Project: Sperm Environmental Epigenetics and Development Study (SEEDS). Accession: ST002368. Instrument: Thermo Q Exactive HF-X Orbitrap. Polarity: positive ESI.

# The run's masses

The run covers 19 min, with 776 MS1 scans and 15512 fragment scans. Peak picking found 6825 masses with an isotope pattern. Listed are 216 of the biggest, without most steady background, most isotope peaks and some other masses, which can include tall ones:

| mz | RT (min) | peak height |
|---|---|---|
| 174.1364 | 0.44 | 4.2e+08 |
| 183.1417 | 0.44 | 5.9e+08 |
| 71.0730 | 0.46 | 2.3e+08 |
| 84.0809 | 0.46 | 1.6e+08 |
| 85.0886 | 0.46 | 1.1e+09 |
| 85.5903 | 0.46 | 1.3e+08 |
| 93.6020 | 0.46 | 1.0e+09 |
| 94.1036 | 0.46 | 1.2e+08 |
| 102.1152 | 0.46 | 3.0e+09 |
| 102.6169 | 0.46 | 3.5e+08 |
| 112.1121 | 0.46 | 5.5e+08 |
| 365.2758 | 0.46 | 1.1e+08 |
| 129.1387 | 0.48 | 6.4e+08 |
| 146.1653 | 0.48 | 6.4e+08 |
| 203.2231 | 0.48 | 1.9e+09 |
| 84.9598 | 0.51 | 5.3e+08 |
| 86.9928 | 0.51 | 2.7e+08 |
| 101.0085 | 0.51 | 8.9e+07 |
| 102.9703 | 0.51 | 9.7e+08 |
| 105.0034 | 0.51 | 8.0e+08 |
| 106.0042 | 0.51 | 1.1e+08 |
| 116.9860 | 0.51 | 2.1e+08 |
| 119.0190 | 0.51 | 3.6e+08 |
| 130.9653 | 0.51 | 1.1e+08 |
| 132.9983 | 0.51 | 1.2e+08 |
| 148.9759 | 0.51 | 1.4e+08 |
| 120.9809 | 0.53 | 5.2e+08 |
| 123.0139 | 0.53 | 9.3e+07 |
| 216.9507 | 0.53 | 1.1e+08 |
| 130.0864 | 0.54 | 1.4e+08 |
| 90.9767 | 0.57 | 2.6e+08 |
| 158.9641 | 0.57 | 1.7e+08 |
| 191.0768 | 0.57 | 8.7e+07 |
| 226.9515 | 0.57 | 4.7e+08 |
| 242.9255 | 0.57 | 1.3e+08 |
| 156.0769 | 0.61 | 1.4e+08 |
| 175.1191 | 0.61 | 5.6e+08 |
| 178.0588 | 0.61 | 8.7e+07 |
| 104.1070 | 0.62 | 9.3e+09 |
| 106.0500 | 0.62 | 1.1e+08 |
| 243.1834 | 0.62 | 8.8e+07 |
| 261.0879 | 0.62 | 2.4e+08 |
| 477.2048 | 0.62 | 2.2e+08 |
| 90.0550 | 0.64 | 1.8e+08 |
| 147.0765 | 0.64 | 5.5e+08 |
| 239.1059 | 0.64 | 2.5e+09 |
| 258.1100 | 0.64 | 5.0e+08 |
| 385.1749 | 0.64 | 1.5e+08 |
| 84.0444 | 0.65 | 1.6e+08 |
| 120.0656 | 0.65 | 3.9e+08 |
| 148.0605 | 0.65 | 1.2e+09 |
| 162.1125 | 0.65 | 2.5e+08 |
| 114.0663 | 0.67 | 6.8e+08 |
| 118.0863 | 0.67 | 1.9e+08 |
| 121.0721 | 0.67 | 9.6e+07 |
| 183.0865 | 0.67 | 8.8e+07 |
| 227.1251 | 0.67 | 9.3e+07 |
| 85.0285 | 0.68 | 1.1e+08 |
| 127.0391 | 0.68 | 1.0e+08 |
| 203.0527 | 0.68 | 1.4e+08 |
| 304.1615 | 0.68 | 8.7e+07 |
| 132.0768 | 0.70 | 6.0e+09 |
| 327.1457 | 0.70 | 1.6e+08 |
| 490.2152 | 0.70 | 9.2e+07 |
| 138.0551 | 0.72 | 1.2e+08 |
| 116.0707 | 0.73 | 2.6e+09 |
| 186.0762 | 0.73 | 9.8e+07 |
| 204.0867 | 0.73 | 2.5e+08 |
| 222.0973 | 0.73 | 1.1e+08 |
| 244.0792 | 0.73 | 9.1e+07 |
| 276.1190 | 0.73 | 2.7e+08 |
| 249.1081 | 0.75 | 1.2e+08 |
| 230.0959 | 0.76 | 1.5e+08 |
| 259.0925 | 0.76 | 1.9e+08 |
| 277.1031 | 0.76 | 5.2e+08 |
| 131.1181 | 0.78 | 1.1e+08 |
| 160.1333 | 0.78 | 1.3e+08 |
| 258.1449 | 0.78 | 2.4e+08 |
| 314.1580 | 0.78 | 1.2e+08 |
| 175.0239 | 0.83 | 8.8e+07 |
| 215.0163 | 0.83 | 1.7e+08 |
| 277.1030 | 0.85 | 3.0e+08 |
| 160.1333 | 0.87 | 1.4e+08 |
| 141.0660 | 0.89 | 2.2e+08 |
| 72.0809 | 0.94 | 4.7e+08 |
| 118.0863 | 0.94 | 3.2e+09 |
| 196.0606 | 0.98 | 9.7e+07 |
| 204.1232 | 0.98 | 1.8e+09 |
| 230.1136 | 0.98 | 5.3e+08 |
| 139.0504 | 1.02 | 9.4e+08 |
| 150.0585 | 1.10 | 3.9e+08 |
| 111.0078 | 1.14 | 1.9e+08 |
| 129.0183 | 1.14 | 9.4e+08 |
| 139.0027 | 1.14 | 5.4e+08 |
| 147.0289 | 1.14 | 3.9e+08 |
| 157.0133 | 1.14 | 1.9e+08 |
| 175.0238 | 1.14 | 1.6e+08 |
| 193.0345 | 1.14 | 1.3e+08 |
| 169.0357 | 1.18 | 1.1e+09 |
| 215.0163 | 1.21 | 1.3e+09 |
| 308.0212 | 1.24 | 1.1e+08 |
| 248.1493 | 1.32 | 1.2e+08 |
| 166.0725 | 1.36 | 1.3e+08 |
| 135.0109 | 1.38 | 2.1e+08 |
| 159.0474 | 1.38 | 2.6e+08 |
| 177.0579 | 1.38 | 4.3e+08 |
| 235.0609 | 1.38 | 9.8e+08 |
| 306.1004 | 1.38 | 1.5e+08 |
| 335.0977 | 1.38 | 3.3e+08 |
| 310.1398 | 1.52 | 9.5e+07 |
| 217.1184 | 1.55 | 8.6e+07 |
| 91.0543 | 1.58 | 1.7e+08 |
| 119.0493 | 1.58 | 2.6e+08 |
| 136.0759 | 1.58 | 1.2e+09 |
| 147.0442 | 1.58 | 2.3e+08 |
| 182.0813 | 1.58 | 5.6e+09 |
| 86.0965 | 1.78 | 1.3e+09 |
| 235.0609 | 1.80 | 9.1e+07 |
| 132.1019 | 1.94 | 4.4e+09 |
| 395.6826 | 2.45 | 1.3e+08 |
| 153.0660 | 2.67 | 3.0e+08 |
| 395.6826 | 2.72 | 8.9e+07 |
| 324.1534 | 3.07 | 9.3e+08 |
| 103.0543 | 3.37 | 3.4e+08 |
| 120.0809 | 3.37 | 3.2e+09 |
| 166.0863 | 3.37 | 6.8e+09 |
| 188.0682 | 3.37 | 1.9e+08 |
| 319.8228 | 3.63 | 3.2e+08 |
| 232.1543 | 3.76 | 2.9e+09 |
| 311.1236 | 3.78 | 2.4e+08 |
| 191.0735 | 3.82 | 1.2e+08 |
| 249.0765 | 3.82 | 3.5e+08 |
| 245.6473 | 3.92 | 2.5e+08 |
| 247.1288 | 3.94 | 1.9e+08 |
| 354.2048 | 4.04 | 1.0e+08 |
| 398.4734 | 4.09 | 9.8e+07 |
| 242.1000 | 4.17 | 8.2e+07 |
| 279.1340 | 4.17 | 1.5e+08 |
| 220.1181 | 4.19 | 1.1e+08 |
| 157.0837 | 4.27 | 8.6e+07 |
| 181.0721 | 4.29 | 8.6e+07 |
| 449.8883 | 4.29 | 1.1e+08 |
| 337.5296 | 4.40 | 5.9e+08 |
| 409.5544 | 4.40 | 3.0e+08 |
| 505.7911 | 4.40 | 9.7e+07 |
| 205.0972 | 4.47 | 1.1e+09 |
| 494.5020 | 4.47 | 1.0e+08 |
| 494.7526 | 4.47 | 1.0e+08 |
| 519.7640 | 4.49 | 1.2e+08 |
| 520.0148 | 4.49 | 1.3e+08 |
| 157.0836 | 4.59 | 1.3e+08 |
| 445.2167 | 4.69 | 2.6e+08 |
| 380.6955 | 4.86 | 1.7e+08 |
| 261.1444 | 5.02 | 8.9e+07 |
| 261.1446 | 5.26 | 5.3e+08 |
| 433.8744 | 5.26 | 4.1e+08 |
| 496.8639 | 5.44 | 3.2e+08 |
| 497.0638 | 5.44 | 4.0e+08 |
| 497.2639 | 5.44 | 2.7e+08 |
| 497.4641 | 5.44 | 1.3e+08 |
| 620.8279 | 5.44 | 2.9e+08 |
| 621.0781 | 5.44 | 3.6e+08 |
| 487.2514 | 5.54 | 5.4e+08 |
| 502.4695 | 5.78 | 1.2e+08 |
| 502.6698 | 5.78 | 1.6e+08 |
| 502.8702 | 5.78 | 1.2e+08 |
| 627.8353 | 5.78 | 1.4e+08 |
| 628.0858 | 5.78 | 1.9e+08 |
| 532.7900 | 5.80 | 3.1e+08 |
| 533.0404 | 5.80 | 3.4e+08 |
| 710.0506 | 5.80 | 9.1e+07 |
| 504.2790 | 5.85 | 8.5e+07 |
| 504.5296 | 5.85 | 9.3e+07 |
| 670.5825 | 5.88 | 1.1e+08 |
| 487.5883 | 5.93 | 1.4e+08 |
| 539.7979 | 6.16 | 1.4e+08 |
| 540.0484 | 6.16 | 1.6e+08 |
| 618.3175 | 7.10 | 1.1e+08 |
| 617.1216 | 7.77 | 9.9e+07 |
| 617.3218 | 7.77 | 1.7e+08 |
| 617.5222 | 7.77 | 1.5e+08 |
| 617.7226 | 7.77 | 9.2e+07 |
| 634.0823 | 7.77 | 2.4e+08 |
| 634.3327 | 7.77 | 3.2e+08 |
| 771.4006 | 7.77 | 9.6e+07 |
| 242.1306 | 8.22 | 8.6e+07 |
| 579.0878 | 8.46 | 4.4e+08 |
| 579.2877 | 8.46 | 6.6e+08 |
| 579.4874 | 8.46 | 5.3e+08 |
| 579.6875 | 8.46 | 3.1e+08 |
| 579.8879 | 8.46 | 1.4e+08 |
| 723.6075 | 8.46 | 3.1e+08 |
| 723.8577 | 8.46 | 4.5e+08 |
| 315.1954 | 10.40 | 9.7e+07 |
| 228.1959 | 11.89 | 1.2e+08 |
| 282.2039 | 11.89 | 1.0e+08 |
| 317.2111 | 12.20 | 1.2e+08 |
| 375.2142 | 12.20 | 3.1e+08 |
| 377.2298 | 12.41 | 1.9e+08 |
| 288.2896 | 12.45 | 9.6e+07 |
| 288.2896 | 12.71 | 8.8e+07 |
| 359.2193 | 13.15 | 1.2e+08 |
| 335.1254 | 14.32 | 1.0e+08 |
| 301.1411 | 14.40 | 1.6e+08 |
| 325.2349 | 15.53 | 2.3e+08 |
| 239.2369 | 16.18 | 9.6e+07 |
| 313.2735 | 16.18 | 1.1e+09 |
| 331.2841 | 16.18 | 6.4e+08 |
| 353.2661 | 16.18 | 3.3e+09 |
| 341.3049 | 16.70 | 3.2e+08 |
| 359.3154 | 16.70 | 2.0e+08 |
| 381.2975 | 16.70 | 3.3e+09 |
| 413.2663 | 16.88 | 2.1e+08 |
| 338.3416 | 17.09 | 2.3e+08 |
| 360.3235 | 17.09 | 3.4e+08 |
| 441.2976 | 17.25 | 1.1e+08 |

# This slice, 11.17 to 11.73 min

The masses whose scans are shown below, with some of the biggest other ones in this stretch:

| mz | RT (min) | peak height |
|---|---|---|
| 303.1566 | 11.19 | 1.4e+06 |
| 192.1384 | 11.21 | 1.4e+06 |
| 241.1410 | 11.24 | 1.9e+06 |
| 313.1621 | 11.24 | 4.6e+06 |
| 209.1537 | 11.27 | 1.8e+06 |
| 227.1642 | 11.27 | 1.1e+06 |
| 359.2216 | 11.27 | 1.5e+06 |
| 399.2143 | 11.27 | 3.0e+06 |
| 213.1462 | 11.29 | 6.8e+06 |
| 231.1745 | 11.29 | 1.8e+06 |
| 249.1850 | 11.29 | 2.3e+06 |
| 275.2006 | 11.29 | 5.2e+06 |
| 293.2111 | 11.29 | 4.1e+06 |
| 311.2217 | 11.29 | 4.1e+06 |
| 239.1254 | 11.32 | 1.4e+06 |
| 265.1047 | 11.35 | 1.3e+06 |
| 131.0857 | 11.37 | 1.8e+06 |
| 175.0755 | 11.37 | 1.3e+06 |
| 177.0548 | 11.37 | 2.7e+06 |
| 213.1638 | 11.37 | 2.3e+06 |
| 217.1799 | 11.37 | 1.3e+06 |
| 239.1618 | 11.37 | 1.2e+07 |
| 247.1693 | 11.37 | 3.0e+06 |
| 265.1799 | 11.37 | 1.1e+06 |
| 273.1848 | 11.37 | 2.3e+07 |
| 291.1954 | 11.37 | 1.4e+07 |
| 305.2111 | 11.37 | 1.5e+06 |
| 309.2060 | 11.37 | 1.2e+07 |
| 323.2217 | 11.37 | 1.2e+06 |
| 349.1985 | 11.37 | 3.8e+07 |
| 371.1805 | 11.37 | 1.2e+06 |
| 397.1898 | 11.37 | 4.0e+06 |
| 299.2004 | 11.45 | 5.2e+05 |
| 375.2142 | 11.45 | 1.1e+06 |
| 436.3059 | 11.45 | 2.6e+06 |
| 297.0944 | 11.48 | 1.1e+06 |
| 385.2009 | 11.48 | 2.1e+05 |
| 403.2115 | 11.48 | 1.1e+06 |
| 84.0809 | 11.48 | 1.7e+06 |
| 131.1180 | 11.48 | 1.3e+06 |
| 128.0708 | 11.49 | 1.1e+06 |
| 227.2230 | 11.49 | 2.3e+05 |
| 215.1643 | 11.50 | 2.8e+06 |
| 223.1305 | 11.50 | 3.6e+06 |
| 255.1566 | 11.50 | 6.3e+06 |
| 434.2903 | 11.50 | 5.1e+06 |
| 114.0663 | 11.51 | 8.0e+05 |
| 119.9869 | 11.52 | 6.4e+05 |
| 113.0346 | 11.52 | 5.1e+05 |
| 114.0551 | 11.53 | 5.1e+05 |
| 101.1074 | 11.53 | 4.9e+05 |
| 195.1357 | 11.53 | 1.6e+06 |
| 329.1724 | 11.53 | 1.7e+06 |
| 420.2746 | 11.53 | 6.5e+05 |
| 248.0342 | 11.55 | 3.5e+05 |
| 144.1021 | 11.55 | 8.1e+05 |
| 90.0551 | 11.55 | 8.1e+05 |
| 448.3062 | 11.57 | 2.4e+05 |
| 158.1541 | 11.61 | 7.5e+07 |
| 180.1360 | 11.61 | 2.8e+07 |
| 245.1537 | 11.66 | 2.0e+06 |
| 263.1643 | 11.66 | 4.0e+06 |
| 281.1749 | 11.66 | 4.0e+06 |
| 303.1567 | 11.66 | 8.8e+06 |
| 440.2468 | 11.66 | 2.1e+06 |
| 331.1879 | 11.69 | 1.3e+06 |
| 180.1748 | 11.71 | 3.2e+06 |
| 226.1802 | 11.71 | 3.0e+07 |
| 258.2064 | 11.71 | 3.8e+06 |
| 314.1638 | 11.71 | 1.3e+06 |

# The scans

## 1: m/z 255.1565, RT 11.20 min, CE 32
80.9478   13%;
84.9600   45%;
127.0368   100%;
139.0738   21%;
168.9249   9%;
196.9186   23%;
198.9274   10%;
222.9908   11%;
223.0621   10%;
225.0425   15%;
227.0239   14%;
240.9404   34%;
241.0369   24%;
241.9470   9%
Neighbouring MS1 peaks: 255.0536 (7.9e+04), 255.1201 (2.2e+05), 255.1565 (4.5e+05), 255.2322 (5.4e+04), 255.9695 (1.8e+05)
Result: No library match. No formula scored well. The spectrum may be mixed.

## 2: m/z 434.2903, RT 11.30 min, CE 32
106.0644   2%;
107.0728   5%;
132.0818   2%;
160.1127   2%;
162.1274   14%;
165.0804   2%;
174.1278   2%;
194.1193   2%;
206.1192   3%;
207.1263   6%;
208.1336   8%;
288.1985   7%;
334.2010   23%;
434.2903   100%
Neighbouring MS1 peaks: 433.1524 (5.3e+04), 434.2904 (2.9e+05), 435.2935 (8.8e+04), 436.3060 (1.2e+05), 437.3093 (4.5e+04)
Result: Composition C25H40NO5+; not identified further.
Peaks:
- 106.0644 C7H8N+
- 107.0728 C7H9N+•
- 132.0818 C9H10N+
- 160.1127 C11H14N+
- 162.1274 C11H16N+
- 174.1278 C12H16N+
- 207.1263 C12H17NO2+•
- 208.1336 C12H18NO2+
- 334.2010 C19H28NO4+
- 434.2903 C25H40NO5+ precursor

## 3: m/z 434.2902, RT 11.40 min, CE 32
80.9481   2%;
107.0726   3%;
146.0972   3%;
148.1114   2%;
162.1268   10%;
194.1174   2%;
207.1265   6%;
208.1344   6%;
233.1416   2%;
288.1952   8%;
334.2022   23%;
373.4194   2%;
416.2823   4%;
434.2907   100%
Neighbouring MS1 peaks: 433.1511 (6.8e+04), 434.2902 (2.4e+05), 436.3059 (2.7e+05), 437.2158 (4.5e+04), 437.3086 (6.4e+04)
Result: Composition C25H40NO5+; not identified further.
Peaks:
- 107.0726 C7H9N+•
- 146.0972 C10H12N+
- 148.1114 C10H14N+
- 194.1174 C11H16NO2+
- 207.1265 C12H17NO2+•
- 208.1344 C12H18NO2+
- 233.1416 C14H19NO2+•
- 288.1952 C18H26NO2+
- 334.2022 C19H28NO4+
- 434.2907 C25H40NO5+ precursor

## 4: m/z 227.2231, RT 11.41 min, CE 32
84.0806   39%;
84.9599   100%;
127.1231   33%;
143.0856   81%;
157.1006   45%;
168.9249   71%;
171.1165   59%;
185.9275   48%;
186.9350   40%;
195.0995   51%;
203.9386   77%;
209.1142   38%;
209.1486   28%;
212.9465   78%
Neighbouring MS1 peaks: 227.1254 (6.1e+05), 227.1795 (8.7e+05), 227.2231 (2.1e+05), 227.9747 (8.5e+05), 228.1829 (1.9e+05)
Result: Best ion formula, uncertain: C12H27N4+. The call may need more than this one scan. Some main peaks are unassigned, so the spectrum may be mixed. The spectrum may be mixed.

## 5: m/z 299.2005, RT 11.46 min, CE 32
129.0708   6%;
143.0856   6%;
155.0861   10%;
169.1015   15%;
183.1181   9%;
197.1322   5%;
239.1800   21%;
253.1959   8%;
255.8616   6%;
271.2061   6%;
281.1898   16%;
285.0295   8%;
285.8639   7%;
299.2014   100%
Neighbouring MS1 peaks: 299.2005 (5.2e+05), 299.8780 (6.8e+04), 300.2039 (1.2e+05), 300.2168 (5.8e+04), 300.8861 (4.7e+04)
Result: Composition C20H27O2+; not identified further.
Peaks:
- 129.0708 C10H9+
- 143.0856 C11H11+
- 155.0861 C12H11+
- 169.1015 C13H13+
- 197.1322 C15H17+
- 239.1800 C18H23+ loss of C2H4O2
- 253.1959 C19H25+ loss of CH2O2
- 271.2061 C19H27O+ loss of CO
- 281.1898 C20H25O+ loss of H2O
- 299.2014 C20H27O2+ precursor

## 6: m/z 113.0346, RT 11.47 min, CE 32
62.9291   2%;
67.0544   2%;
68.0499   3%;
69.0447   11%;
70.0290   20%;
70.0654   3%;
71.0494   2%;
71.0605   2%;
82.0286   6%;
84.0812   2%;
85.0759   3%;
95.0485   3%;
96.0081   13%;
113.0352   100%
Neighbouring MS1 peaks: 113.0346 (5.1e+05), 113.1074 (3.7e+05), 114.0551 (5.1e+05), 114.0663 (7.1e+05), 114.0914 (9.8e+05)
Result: Likely formula C4H4N2O2 ([M+H]+, ion C4H5N2O2+). Likely class: Diazines.
Ranked candidates for C4H4N2O2 [M+H]+:
- 0.47 Uracil, O=c1cc[nH]c(=O)[nH]1
- 0.53 something else
Peaks:
- 69.0447 C3H5N2+ loss of CO2
- 70.0290 C3H4NO+ loss of HNCO
- 96.0081 C4H2NO2+ loss of NH3
- 113.0352 C4H5N2O2+ precursor

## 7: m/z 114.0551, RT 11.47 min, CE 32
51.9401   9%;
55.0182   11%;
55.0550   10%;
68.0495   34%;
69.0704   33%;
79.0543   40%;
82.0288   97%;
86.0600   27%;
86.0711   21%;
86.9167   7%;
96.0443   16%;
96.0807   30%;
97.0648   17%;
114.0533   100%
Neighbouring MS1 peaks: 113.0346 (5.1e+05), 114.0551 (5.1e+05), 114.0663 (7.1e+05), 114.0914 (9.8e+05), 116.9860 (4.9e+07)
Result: Likely formula C5H7NO2 ([M+H]+, ion C5H8NO2+).
Ranked candidates for C5H7NO2 [M+H]+:
- 0.12 N-Methylsuccinimide, CN1C(=O)CCC1=O
- 0.88 something else
Peaks:
- 55.0182 C3H3O+ loss of C2H5NO
- 55.0550 C4H7+ loss of CHNO2
- 68.0495 C4H6N+ loss of CH2O2
- 82.0288 C4H4NO+ loss of CH4O
- 86.0600 C4H8NO+ loss of CO
- 96.0443 C5H6NO+ loss of H2O

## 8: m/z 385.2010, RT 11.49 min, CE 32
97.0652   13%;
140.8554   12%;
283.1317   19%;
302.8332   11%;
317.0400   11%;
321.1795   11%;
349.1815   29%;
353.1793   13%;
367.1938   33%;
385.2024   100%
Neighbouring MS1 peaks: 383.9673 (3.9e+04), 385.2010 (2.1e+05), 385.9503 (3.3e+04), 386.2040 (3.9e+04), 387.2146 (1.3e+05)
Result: Composition C23H29O5+; not identified further. This scan alone may not settle the call.

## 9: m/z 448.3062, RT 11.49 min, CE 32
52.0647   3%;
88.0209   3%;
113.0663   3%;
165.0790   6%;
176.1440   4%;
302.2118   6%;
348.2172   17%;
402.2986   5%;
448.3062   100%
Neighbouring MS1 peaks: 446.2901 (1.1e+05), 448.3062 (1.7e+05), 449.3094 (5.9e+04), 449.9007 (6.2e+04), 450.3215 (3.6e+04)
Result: Composition C26H42NO5+; not identified further.
Peaks:
- 165.0790 C9H11NO2+•
- 176.1440 C12H18N+
- 302.2118 C19H28NO2+
- 348.2172 C20H30NO4+
- 448.3062 C26H42NO5+ precursor

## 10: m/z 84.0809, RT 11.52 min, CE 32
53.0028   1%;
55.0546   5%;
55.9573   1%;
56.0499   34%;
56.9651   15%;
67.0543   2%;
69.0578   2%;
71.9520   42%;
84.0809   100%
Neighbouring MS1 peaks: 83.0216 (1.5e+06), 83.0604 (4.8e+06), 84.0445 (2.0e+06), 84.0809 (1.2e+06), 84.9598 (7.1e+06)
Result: Composition C5H10N+; not identified further. The spectrum may be mixed.

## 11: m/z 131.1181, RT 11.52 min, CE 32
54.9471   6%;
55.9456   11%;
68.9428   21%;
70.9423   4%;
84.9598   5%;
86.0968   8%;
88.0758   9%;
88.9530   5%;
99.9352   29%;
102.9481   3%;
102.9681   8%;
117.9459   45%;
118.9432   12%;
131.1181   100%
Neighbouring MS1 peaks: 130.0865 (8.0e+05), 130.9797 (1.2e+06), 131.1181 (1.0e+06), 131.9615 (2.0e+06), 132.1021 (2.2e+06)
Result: Likely inorganic or metal-containing ion. The spectrum may be mixed.

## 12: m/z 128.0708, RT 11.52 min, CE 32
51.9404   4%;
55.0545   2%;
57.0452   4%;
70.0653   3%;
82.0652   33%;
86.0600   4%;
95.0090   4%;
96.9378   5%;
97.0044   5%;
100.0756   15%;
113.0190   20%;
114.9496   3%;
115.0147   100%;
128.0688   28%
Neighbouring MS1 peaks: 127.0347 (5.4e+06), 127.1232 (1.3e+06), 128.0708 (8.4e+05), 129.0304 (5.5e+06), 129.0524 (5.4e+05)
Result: Composition C6H10NO2+; not identified further. This scan alone may not settle the call. Some main peaks are unassigned, so the spectrum may be mixed.

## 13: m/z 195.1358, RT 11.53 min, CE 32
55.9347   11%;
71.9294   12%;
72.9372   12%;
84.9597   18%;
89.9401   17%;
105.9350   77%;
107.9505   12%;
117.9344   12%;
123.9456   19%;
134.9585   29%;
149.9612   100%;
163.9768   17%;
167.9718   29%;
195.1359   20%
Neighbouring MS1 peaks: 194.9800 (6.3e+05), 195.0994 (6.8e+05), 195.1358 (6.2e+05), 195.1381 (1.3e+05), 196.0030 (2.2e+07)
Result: Likely inorganic or metal-containing ion. The spectrum may be mixed.

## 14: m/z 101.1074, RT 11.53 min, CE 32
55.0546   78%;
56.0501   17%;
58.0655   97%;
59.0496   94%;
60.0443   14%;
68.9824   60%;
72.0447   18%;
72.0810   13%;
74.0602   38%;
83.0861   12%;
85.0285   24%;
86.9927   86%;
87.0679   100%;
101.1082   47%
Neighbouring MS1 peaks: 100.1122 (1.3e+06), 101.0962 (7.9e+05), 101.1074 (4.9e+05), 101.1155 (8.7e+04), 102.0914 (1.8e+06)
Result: Composition C5H13N2+; not identified further. This ion alone may not settle the call. Some main peaks are unassigned, so the spectrum may be mixed. The spectrum may be mixed.

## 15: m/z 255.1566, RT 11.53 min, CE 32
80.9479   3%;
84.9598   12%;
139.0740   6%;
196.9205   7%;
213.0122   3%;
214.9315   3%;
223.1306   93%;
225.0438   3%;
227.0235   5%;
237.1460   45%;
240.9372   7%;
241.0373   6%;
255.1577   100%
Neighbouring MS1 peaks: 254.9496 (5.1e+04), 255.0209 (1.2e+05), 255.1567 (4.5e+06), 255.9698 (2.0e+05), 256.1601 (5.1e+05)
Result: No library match. No formula scored well. Precursor loses H2O to 237.1460, CH4O to 223.1306.

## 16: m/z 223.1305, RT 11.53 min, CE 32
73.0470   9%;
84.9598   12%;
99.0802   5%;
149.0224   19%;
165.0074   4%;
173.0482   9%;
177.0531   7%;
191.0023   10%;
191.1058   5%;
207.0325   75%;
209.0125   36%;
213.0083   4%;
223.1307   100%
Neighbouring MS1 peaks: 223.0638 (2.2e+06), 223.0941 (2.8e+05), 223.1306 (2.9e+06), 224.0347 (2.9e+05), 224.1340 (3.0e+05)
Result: Likely siloxane background ion.

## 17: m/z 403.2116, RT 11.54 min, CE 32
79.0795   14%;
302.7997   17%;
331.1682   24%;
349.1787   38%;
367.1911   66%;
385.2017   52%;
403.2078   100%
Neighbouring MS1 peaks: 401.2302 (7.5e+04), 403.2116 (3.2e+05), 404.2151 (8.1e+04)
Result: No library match. No formula scored well. Precursor loses H2O to 385.2017, 2 H2O to 367.1911.

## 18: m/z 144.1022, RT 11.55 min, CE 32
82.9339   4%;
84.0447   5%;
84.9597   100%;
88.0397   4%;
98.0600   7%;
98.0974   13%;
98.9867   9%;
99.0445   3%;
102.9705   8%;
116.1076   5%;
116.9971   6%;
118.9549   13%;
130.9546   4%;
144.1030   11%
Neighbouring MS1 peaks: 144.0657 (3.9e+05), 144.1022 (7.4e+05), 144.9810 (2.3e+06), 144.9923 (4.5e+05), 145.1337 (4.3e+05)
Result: Composition C7H14NO2+; not identified further. Some main peaks are unassigned, so the spectrum may be mixed.

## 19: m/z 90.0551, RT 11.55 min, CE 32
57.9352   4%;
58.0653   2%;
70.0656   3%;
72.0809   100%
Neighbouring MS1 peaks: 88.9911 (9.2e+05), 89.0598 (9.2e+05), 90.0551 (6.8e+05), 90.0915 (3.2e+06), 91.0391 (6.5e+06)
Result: Best ion formula, uncertain: C3H8NO2+. Some main peaks are unassigned, so the spectrum may be mixed. The spectrum may be mixed.

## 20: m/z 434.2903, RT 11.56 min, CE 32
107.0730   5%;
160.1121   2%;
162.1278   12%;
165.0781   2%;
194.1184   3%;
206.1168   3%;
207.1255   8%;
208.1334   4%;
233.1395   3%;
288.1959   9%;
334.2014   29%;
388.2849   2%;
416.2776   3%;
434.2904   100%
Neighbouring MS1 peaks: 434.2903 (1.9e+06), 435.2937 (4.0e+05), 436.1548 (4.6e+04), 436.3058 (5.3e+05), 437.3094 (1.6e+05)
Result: Composition C25H40NO5+; not identified further.
Peaks:
- 107.0730 C7H9N+•
- 160.1121 C11H14N+
- 162.1278 C11H16N+
- 194.1184 C11H16NO2+
- 206.1168 C12H16NO2+
- 207.1255 C12H17NO2+•
- 208.1334 C12H18NO2+
- 233.1395 C11H21O5+
- 288.1959 C18H26NO2+
- 334.2014 C19H28NO4+
- 388.2849 C24H38NO3+ loss of CH2O2
- 434.2904 C25H40NO5+ precursor

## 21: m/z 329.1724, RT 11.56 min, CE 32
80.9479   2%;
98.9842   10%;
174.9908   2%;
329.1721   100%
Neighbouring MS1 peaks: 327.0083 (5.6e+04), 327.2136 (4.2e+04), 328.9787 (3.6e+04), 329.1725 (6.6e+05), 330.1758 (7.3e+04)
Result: Best ion formula, uncertain: C18H26NaO4+. This scan alone may not settle the call.

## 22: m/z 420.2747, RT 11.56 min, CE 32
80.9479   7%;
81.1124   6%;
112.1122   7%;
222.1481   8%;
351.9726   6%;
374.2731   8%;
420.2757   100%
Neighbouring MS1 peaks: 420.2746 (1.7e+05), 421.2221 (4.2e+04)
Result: Best ion formula, uncertain: C24H38NO5+.

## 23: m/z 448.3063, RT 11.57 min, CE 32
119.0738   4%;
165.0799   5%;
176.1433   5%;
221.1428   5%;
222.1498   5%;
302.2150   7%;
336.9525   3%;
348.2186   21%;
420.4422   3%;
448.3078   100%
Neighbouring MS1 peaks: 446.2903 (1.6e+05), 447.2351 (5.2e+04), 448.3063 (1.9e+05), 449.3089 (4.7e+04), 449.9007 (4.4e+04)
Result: Composition C26H42NO5+; not identified further.

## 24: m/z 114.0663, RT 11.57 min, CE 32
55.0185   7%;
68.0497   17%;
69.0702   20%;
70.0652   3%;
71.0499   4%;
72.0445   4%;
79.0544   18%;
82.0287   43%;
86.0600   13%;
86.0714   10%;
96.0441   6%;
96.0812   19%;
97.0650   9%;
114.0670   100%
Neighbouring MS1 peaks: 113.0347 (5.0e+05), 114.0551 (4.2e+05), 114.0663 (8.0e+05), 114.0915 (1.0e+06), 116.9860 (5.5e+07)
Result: Composition C4H8N3O+; not identified further. The spectrum may be mixed.

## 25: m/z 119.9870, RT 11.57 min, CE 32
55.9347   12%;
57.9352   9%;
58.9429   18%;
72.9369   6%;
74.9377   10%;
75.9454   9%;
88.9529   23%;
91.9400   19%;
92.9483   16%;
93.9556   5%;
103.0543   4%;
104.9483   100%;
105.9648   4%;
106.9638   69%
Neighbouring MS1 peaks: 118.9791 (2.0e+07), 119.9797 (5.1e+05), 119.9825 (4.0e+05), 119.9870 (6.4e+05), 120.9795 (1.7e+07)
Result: Likely inorganic or metal-containing ion. The spectrum may be mixed.

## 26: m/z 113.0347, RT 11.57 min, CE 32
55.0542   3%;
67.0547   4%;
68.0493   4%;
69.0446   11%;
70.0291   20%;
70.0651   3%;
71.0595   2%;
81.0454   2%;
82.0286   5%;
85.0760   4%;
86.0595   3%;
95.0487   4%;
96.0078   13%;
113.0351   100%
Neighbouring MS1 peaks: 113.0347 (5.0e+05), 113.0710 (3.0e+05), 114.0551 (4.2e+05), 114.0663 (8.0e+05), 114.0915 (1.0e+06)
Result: Likely formula C4H4N2O2 ([M+H]+, ion C4H5N2O2+). Likely class: Diazines.
Ranked candidates for C4H4N2O2 [M+H]+:
- 0.46 Uracil, O=c1cc[nH]c(=O)[nH]1
- 0.54 something else
Peaks:
- 69.0446 C3H5N2+ loss of CO2
- 70.0291 C3H4NO+ loss of HNCO
- 96.0078 C4H2NO2+ loss of NH3
- 113.0351 C4H5N2O2+ precursor

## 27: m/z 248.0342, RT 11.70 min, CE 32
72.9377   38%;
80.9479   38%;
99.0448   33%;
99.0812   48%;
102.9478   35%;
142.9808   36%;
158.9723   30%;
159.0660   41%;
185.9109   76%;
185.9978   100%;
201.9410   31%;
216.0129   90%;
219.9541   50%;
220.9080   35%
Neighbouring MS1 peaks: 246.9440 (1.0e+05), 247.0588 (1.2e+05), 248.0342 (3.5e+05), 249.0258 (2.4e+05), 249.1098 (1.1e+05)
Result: Likely inorganic or metal-containing ion.

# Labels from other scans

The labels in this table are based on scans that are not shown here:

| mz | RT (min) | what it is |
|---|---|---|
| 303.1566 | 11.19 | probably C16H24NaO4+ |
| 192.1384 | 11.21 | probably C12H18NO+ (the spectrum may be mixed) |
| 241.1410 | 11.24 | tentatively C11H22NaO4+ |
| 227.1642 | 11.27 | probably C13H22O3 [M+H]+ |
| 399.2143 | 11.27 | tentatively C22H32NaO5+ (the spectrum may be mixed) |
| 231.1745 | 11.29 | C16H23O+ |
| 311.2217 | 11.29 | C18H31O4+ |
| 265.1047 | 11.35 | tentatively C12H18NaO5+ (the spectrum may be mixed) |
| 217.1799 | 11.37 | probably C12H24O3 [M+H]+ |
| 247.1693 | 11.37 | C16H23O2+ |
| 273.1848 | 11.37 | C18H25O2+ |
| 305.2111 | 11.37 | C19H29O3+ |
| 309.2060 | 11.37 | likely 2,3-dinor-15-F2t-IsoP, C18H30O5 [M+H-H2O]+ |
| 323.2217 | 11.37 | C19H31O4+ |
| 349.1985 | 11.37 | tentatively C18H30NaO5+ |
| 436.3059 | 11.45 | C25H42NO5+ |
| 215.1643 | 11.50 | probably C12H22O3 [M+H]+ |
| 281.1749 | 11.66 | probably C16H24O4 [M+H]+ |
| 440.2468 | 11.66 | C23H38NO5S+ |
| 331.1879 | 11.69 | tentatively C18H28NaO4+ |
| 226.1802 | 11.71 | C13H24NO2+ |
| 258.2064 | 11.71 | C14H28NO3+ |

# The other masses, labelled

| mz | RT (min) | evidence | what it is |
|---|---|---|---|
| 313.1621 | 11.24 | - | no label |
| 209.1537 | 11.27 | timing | probably [M+H-H2O]+ of the molecule that gives 227.1642 (C13H22O3) |
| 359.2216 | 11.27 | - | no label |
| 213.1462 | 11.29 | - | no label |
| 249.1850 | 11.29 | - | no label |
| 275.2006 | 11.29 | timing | probably [M+H-2H2O]+ of the molecule that gives 311.2217 (C18H30O4) |
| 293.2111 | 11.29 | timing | probably [M+H-H2O]+ of the molecule that gives 311.2217 (C18H30O4) |
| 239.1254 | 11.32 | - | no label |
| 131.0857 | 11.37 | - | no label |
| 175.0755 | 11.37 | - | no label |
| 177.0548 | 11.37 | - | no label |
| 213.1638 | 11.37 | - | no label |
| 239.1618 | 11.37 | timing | probably [M+Na]+ of the molecule that gives 217.1799 (C12H24O3) |
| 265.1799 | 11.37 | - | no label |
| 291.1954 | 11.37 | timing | probably [M+H-2H2O]+ of the molecule that gives 309.2060 (likely 2,3-dinor-15-F2t-IsoP) |
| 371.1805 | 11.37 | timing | probably [M+2Na-H]+ of the molecule that gives 309.2060 (likely 2,3-dinor-15-F2t-IsoP) |
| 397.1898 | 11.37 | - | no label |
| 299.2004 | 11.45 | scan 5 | C20H27O2+ |
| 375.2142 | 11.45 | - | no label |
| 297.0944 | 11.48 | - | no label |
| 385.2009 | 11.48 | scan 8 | probably C23H29O5+ |
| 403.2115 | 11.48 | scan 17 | no label |
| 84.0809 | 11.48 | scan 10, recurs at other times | probably C5H10N+ (the spectrum may be mixed) (perhaps background, or a peak's tail) |
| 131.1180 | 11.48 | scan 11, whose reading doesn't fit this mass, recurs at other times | no label (perhaps background, or a peak's tail) |
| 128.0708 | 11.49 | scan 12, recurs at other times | probably C6H10NO2+ (the spectrum may be mixed) (perhaps background, or a peak's tail) |
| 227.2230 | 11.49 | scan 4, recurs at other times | tentatively C12H27N4+ (the spectrum may be mixed) (perhaps background, or a peak's tail) |
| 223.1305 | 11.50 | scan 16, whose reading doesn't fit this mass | no label |
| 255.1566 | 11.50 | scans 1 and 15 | no label |
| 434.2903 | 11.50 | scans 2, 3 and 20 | C25H40NO5+ |
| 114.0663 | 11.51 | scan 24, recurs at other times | probably C4H8N3O+ (the spectrum may be mixed) (perhaps background, or a peak's tail) |
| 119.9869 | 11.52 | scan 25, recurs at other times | probably an inorganic or metal-containing ion (perhaps background, or a peak's tail) |
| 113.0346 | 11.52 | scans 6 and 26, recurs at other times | probably C4H4N2O2 [M+H]+ (perhaps background, or a peak's tail) |
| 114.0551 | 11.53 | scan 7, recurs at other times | probably C5H7NO2 [M+H]+ (perhaps background, or a peak's tail) |
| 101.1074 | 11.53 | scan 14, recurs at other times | probably C5H13N2+ (the spectrum may be mixed) (perhaps background, or a peak's tail) |
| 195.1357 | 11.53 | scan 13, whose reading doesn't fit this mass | no label |
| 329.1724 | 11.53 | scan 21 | tentatively C18H26NaO4+ |
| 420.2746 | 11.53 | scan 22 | tentatively C24H38NO5+ |
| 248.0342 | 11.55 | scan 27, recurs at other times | probably an inorganic or metal-containing ion (perhaps background, or a peak's tail) |
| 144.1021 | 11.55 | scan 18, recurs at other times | probably C7H14NO2+ (the spectrum may be mixed) (perhaps background, or a peak's tail) |
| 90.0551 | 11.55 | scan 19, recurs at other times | tentatively C3H8NO2+ (the spectrum may be mixed) (perhaps background, or a peak's tail) |
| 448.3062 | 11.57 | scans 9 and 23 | C26H42NO5+ |
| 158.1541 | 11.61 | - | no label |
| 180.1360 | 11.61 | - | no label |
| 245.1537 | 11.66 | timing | probably [M+H-2H2O]+ of the molecule that gives 281.1749 (C16H24O4) |
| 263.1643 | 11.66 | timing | probably [M+H-H2O]+ of the molecule that gives 281.1749 (C16H24O4) |
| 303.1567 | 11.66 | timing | probably [M+Na]+ of the molecule that gives 281.1749 (C16H24O4) |
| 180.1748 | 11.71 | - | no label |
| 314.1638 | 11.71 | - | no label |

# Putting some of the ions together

- At 11.27 min, 2 masses probably come from one molecule, C13H22O3: 227.1642 [M+H]+ and 209.1537 [M+H-H2O]+.
- At 11.29 min, 3 masses probably come from one molecule, C18H30O4: 311.2217 [M+H]+, 293.2111 [M+H-H2O]+ and 275.2006 [M+H-2H2O]+.
- At 11.37 min, 3 masses probably come from one molecule, likely 2,3-dinor-15-F2t-IsoP (C18H30O5): 309.2060 [M+H-H2O]+, 291.1954 [M+H-2H2O]+ and 371.1805 [M+2Na-H]+.
- At 11.37 min, 2 masses probably come from one molecule, C12H24O3: 217.1799 [M+H]+ and 239.1618 [M+Na]+.
- At 11.66 min, 4 masses probably come from one molecule, C16H24O4: 281.1749 [M+H]+, 303.1567 [M+Na]+, 263.1643 [M+H-H2O]+ and 245.1537 [M+H-2H2O]+.